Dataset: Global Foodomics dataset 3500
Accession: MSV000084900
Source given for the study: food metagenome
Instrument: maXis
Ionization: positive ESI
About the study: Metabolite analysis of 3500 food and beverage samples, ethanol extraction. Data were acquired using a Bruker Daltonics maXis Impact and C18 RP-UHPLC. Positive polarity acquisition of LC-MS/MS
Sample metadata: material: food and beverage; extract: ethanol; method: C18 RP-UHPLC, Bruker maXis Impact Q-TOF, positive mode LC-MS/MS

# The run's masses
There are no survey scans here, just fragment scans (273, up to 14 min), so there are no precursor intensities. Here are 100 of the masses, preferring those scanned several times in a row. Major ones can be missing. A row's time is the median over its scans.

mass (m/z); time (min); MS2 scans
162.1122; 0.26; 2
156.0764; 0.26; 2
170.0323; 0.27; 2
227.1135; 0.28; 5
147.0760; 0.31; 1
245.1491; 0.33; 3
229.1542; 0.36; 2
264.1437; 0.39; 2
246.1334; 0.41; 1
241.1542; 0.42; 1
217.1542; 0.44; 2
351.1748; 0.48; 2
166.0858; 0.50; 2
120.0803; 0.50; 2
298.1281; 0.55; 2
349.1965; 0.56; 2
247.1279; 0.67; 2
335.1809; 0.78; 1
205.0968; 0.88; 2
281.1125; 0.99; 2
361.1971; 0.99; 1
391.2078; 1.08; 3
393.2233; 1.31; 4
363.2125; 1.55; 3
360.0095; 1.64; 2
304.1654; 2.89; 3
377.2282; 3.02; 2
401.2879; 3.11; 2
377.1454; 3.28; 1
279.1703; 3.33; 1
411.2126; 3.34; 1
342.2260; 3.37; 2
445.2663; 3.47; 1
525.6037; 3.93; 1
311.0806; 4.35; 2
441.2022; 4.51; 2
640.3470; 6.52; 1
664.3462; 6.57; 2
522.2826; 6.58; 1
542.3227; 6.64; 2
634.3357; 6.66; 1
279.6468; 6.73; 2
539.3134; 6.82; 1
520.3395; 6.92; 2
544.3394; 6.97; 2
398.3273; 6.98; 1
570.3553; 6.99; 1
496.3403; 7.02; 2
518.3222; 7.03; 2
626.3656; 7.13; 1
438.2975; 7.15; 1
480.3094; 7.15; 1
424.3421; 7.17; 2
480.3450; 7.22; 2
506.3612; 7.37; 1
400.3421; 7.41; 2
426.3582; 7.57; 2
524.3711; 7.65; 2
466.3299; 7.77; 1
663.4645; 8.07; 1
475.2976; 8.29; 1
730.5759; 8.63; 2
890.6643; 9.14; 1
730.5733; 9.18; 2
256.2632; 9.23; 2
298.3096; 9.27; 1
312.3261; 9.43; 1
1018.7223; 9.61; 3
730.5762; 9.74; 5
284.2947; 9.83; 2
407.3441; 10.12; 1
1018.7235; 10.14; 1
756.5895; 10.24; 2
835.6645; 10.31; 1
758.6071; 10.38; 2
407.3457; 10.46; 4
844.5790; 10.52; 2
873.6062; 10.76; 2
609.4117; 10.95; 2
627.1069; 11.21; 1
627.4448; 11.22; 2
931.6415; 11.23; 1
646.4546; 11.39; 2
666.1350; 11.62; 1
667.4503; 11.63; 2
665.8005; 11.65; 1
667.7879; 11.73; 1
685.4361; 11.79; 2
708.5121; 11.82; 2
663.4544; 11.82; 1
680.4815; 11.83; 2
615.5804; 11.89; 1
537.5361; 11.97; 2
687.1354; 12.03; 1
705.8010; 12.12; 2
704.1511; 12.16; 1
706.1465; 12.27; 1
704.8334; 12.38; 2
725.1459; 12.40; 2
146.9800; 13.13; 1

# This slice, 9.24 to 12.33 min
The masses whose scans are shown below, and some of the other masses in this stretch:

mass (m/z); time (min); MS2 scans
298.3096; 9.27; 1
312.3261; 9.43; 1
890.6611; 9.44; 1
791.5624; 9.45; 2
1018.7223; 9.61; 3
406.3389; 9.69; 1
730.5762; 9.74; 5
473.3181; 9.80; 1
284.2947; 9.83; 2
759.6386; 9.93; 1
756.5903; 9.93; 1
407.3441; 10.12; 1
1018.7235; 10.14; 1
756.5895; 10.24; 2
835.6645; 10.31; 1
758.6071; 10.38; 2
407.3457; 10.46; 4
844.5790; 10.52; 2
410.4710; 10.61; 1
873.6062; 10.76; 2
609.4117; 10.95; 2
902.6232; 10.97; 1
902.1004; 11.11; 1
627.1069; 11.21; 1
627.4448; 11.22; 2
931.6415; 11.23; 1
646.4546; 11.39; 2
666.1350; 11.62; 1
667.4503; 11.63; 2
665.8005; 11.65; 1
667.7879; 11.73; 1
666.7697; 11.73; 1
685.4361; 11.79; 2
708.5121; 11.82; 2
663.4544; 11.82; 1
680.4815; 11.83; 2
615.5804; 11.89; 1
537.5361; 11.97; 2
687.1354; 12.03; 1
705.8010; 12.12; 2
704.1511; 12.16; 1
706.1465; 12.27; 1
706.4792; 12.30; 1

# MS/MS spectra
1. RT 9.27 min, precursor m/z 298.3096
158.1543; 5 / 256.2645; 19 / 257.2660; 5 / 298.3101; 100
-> Ion C19H40NO+, likely [M+H]+ of C19H39NO; structure open.
Possible structures for C19H39NO [M+H]+ (probability):
  Hexadecanoic acid propylamide, CCCCCCCCCCCCCCCC(=O)NCCC, p=25%
  Palmitoylisopropylamide, CCCCCCCCCCCCCCCC(=O)NC(C)C, p=9%
  something else, p=66%

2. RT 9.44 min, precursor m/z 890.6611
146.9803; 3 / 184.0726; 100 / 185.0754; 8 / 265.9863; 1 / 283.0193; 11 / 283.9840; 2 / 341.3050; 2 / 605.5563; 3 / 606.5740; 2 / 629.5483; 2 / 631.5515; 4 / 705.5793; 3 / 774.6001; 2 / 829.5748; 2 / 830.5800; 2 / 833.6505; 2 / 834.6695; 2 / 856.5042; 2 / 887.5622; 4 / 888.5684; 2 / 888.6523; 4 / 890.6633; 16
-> Ion C52H93NO8P+, likely [M+H]+ of C52H92NO8P; structure open. Class: Glycerophospholipids.

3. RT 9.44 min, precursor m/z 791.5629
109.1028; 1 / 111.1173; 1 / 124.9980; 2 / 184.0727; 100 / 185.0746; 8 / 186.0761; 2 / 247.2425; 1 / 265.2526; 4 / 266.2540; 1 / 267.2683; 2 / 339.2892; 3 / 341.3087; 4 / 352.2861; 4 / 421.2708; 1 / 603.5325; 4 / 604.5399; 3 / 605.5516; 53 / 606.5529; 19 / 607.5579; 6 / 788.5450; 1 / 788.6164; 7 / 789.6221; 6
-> A weak lead: PC 34:2;O2, C42H80NO10P, [M+H]+. The selected precursor is its M+1 isotope peak.

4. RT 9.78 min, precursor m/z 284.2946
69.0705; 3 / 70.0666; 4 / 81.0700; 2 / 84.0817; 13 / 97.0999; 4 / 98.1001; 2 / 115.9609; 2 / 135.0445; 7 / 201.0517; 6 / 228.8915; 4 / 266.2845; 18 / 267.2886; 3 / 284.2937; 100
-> Mass differences fit H2O to 266.2845. A weak lead: SPB 18:1;O, C18H37NO, [M+H]+. This scan alone may not settle the call.

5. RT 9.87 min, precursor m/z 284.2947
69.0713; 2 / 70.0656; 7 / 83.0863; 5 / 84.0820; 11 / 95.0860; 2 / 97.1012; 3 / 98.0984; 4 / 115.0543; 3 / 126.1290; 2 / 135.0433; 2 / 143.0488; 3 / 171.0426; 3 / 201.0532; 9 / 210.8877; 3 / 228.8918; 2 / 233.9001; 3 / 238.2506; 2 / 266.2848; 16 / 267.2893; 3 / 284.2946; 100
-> Mass differences fit H2O to 266.2848. Assigned ions: 266.2848 C18H36N+, 70.0656 C4H8N+. Ion C18H38NO+, likely [M+H]+ of C18H37NO; structure open.

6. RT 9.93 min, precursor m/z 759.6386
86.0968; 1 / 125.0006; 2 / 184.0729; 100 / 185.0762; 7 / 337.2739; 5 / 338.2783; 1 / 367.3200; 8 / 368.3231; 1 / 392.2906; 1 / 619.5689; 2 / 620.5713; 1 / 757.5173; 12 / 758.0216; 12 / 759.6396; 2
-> sphingomyelin; SM 38:1;O2; C43H87N2O6P; [M+H]+.

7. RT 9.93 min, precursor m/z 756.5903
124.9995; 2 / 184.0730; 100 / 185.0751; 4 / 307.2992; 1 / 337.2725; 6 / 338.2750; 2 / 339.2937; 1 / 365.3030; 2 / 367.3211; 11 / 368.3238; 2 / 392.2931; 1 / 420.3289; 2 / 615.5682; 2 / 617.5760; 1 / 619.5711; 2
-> Tentative composition C43H83NO7P+. Class: Glycerophospholipids.

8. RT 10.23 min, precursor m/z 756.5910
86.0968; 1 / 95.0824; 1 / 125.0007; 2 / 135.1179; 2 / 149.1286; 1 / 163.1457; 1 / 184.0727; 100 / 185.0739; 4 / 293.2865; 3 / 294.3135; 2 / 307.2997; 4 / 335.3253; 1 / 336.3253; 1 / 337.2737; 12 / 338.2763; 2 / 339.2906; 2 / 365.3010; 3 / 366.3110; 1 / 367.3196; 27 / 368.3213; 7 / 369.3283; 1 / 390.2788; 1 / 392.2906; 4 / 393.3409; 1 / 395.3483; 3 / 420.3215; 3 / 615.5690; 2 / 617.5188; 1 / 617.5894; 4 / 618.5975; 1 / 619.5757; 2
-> Tentative composition C43H83NO7P+. Class: Glycerophospholipids.

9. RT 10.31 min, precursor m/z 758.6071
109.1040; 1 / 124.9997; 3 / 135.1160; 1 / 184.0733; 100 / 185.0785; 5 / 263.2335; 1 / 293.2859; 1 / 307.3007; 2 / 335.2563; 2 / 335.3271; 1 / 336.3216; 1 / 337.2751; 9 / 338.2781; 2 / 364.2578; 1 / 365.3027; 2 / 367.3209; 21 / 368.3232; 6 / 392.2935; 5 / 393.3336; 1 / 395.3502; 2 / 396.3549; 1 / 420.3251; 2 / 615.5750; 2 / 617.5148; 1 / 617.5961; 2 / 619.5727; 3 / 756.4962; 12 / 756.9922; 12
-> Fragments: 367.3209 C23H43O3+, 337.2751 C21H37O3+, 184.0733 C5H15NO4P+. Tentative composition C43H85NO7P+. Class: Glycerophospholipids.

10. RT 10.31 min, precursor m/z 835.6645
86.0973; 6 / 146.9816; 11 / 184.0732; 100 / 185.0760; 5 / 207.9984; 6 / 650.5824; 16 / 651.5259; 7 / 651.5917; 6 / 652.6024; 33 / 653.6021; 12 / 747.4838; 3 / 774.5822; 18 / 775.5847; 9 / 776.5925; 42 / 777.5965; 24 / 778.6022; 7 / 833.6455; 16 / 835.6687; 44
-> Ion formula C47H93N2NaO6P+; adduct and structure open. Class: Sphingolipids.

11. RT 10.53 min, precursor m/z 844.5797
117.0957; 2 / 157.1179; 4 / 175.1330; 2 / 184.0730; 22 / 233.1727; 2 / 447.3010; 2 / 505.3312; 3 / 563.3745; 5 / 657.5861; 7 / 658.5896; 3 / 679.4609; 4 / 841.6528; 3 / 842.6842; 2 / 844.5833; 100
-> Tentative composition C47H84NNaO8P+. Another ion of the same compound would help confirm this.

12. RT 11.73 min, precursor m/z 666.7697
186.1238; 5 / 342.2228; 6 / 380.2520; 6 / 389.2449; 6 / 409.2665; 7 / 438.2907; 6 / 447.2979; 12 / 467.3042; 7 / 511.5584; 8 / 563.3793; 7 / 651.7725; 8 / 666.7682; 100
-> Likely inorganic or metal-containing ion. This scan alone may not settle the call.

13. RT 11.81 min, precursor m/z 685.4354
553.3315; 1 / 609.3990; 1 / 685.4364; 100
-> Tentative composition C42H63NaO4P+. Another ion of the same compound would help confirm this.

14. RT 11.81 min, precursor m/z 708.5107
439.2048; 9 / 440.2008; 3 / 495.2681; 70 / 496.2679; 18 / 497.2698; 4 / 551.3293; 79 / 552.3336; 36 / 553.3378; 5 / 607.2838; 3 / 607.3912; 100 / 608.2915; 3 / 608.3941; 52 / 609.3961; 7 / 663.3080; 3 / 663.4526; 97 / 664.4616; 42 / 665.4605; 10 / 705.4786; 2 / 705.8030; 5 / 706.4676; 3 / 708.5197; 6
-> Mass differences fit C2H7N to 663.4526. Ranked ion formulas (unconfirmed): C44H71NO4P+, score 0.14. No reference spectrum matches.

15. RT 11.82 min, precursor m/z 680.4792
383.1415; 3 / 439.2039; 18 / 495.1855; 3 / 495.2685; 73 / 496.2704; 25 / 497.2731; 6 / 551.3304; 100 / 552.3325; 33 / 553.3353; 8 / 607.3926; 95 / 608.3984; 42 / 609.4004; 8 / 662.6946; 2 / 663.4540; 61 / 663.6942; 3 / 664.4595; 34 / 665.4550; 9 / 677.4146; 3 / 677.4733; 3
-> Mass differences fit NH3 to 663.4540. Likely Tris(2,4-di-tert-butylphenyl)phosphate, CC(C)(C)c1ccc(OP(=O)(Oc2ccc(C(C)(C)C)cc2C(C)(C)C)Oc2ccc(C(C)(C)C)cc2C(C)(C)C)c(C(C)(C)C)c1 (C42H63O4P, [M+NH4]+). Class: Organic phosphoric acids and derivatives.
Possible structures for C42H63O4P [M+NH4]+ (probability):
  Tris(2,4-di-tert-butylphenyl)phosphate, CC(C)(C)c1ccc(OP(=O)(Oc2ccc(C(C)(C)C)cc2C(C)(C)C)Oc2ccc(C(C)(C)C)cc2C(C)(C)C)c(C(C)(C)C)c1, p=80%
  something else, p=20%

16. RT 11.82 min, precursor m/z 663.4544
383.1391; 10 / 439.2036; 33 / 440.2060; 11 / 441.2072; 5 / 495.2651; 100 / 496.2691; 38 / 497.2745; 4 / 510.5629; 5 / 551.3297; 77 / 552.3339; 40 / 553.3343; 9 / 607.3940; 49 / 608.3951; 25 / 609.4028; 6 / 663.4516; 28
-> Elutes with scan 15, and together they fit one molecule, C42H63O4P, as [M+NH4]+ there and [M+H]+ here. Assigned ions: 551.3297 C34H48O4P+, 495.2651 C30H40O4P+. Level 2: Tris(2,4-di-tert-butylphenyl)phosphate | C42H63O4P | [M+H]+ | CC(C)(C)c1ccc(OP(=O)(Oc2ccc(C(C)(C)C)cc2C(C)(C)C)Oc2ccc(C(C)(C)C)cc2C(C)(C)C)c(C(C)(C)C)c1. Class: Organic phosphoric acids and derivatives.

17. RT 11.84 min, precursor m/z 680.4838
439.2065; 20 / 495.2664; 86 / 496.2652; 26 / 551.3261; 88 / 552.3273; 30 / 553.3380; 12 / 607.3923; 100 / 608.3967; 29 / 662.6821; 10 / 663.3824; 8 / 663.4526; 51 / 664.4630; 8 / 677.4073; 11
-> Tentatively Tris(2,4-di-tert-butylphenyl)phosphate, CC(C)(C)c1ccc(OP(=O)(Oc2ccc(C(C)(C)C)cc2C(C)(C)C)Oc2ccc(C(C)(C)C)cc2C(C)(C)C)c(C(C)(C)C)c1 (C42H63O4P, [M+NH4]+). Class: Organic phosphoric acids and derivatives.
Possible structures for C42H63O4P [M+NH4]+ (probability):
  Tris(2,4-di-tert-butylphenyl)phosphate, CC(C)(C)c1ccc(OP(=O)(Oc2ccc(C(C)(C)C)cc2C(C)(C)C)Oc2ccc(C(C)(C)C)cc2C(C)(C)C)c(C(C)(C)C)c1, p=69%
  tris(3,5-ditert-butylphenyl) phosphate, CC(C)(C)c1cc(OP(=O)(Oc2cc(C(C)(C)C)cc(C(C)(C)C)c2)Oc2cc(C(C)(C)C)cc(C(C)(C)C)c2)cc(C(C)(C)C)c1, p=4%
  something else, p=27%

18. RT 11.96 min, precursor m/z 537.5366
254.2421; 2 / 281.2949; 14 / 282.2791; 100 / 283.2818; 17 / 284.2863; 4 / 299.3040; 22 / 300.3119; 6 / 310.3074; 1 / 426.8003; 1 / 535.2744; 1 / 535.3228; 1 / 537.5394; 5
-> [M+H]+ of C34H68N2O2; a weak lead is N-[2-(hexadecanoylamino)ethyl]hexadecanamide, CCCCCCCCCCCCCCCC(=O)NCCNC(=O)CCCCCCCCCCCCCCC or something close to it. Class: Fatty Acyls.

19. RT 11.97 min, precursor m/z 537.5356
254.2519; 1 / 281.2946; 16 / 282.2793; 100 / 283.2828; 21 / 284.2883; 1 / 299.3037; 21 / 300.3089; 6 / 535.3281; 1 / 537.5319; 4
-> [M+H]+ of C34H68N2O2; a weak lead is N-[2-(hexadecanoylamino)ethyl]hexadecanamide, CCCCCCCCCCCCCCCC(=O)NCCNC(=O)CCCCCCCCCCCCCCC or something close to it. Class: Fatty Acyls. This scan alone may not settle the call.

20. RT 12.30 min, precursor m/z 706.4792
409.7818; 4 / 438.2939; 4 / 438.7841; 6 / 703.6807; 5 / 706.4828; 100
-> Tentative composition C40H69NO7P+. This scan alone may not settle the call.

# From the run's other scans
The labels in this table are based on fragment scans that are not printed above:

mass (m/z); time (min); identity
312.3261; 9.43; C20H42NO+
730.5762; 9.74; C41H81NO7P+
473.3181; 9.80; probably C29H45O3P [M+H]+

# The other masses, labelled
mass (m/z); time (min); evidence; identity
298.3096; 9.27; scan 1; probably C19H39NO [M+H]+
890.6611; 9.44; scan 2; probably C52H92NO8P [M+H]+
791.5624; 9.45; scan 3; perhaps an isotope peak of C42H81NO10P+
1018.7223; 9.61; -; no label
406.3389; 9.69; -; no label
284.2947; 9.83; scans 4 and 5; tentatively SPB 18:1;O, C18H37NO [M+H]+
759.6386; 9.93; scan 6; SM 38:1;O2, C43H87N2O6P [M+H]+
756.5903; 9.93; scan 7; tentatively C43H83NO7P+
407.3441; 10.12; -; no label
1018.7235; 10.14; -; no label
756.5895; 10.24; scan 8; tentatively C43H83NO7P+
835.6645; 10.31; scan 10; C47H93N2NaO6P+
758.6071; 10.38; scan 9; tentatively C43H85NO7P+
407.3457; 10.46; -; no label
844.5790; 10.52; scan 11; tentatively C47H84NNaO8P+
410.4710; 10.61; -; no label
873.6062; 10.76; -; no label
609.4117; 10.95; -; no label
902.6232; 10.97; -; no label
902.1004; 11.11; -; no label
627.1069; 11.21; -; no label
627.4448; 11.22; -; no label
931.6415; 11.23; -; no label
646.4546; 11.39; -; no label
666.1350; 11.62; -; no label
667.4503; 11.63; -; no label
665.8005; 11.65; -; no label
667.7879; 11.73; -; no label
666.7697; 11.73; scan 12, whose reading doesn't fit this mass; no label
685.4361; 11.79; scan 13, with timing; probably [M+Na]+ of the molecule that gives 663.4544 (putatively Tris(2,4-di-tert-butylphenyl)phosphate), usually a lab contaminant
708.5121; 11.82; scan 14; no label
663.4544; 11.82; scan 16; putatively Tris(2,4-di-tert-butylphenyl)phosphate, C42H63O4P [M+H]+, usually a lab contaminant
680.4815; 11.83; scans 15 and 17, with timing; probably [M+NH4]+ of the molecule that gives 663.4544 (putatively Tris(2,4-di-tert-butylphenyl)phosphate), usually a lab contaminant
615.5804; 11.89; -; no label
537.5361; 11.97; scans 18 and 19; tentatively N-[2-(hexadecanoylamino)ethyl]hexadecanamide or an isomer, C34H68N2O2 [M+H]+, usually a lab contaminant
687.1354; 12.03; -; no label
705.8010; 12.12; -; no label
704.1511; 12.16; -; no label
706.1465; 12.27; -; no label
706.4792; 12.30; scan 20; tentatively C40H69NO7P+

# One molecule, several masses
- At 11.82 min, 3 masses probably come from one molecule, putatively Tris(2,4-di-tert-butylphenyl)phosphate (C42H63O4P), usually a lab contaminant: 663.4544 [M+H]+, 685.4361 [M+Na]+ and 680.4815 [M+NH4]+.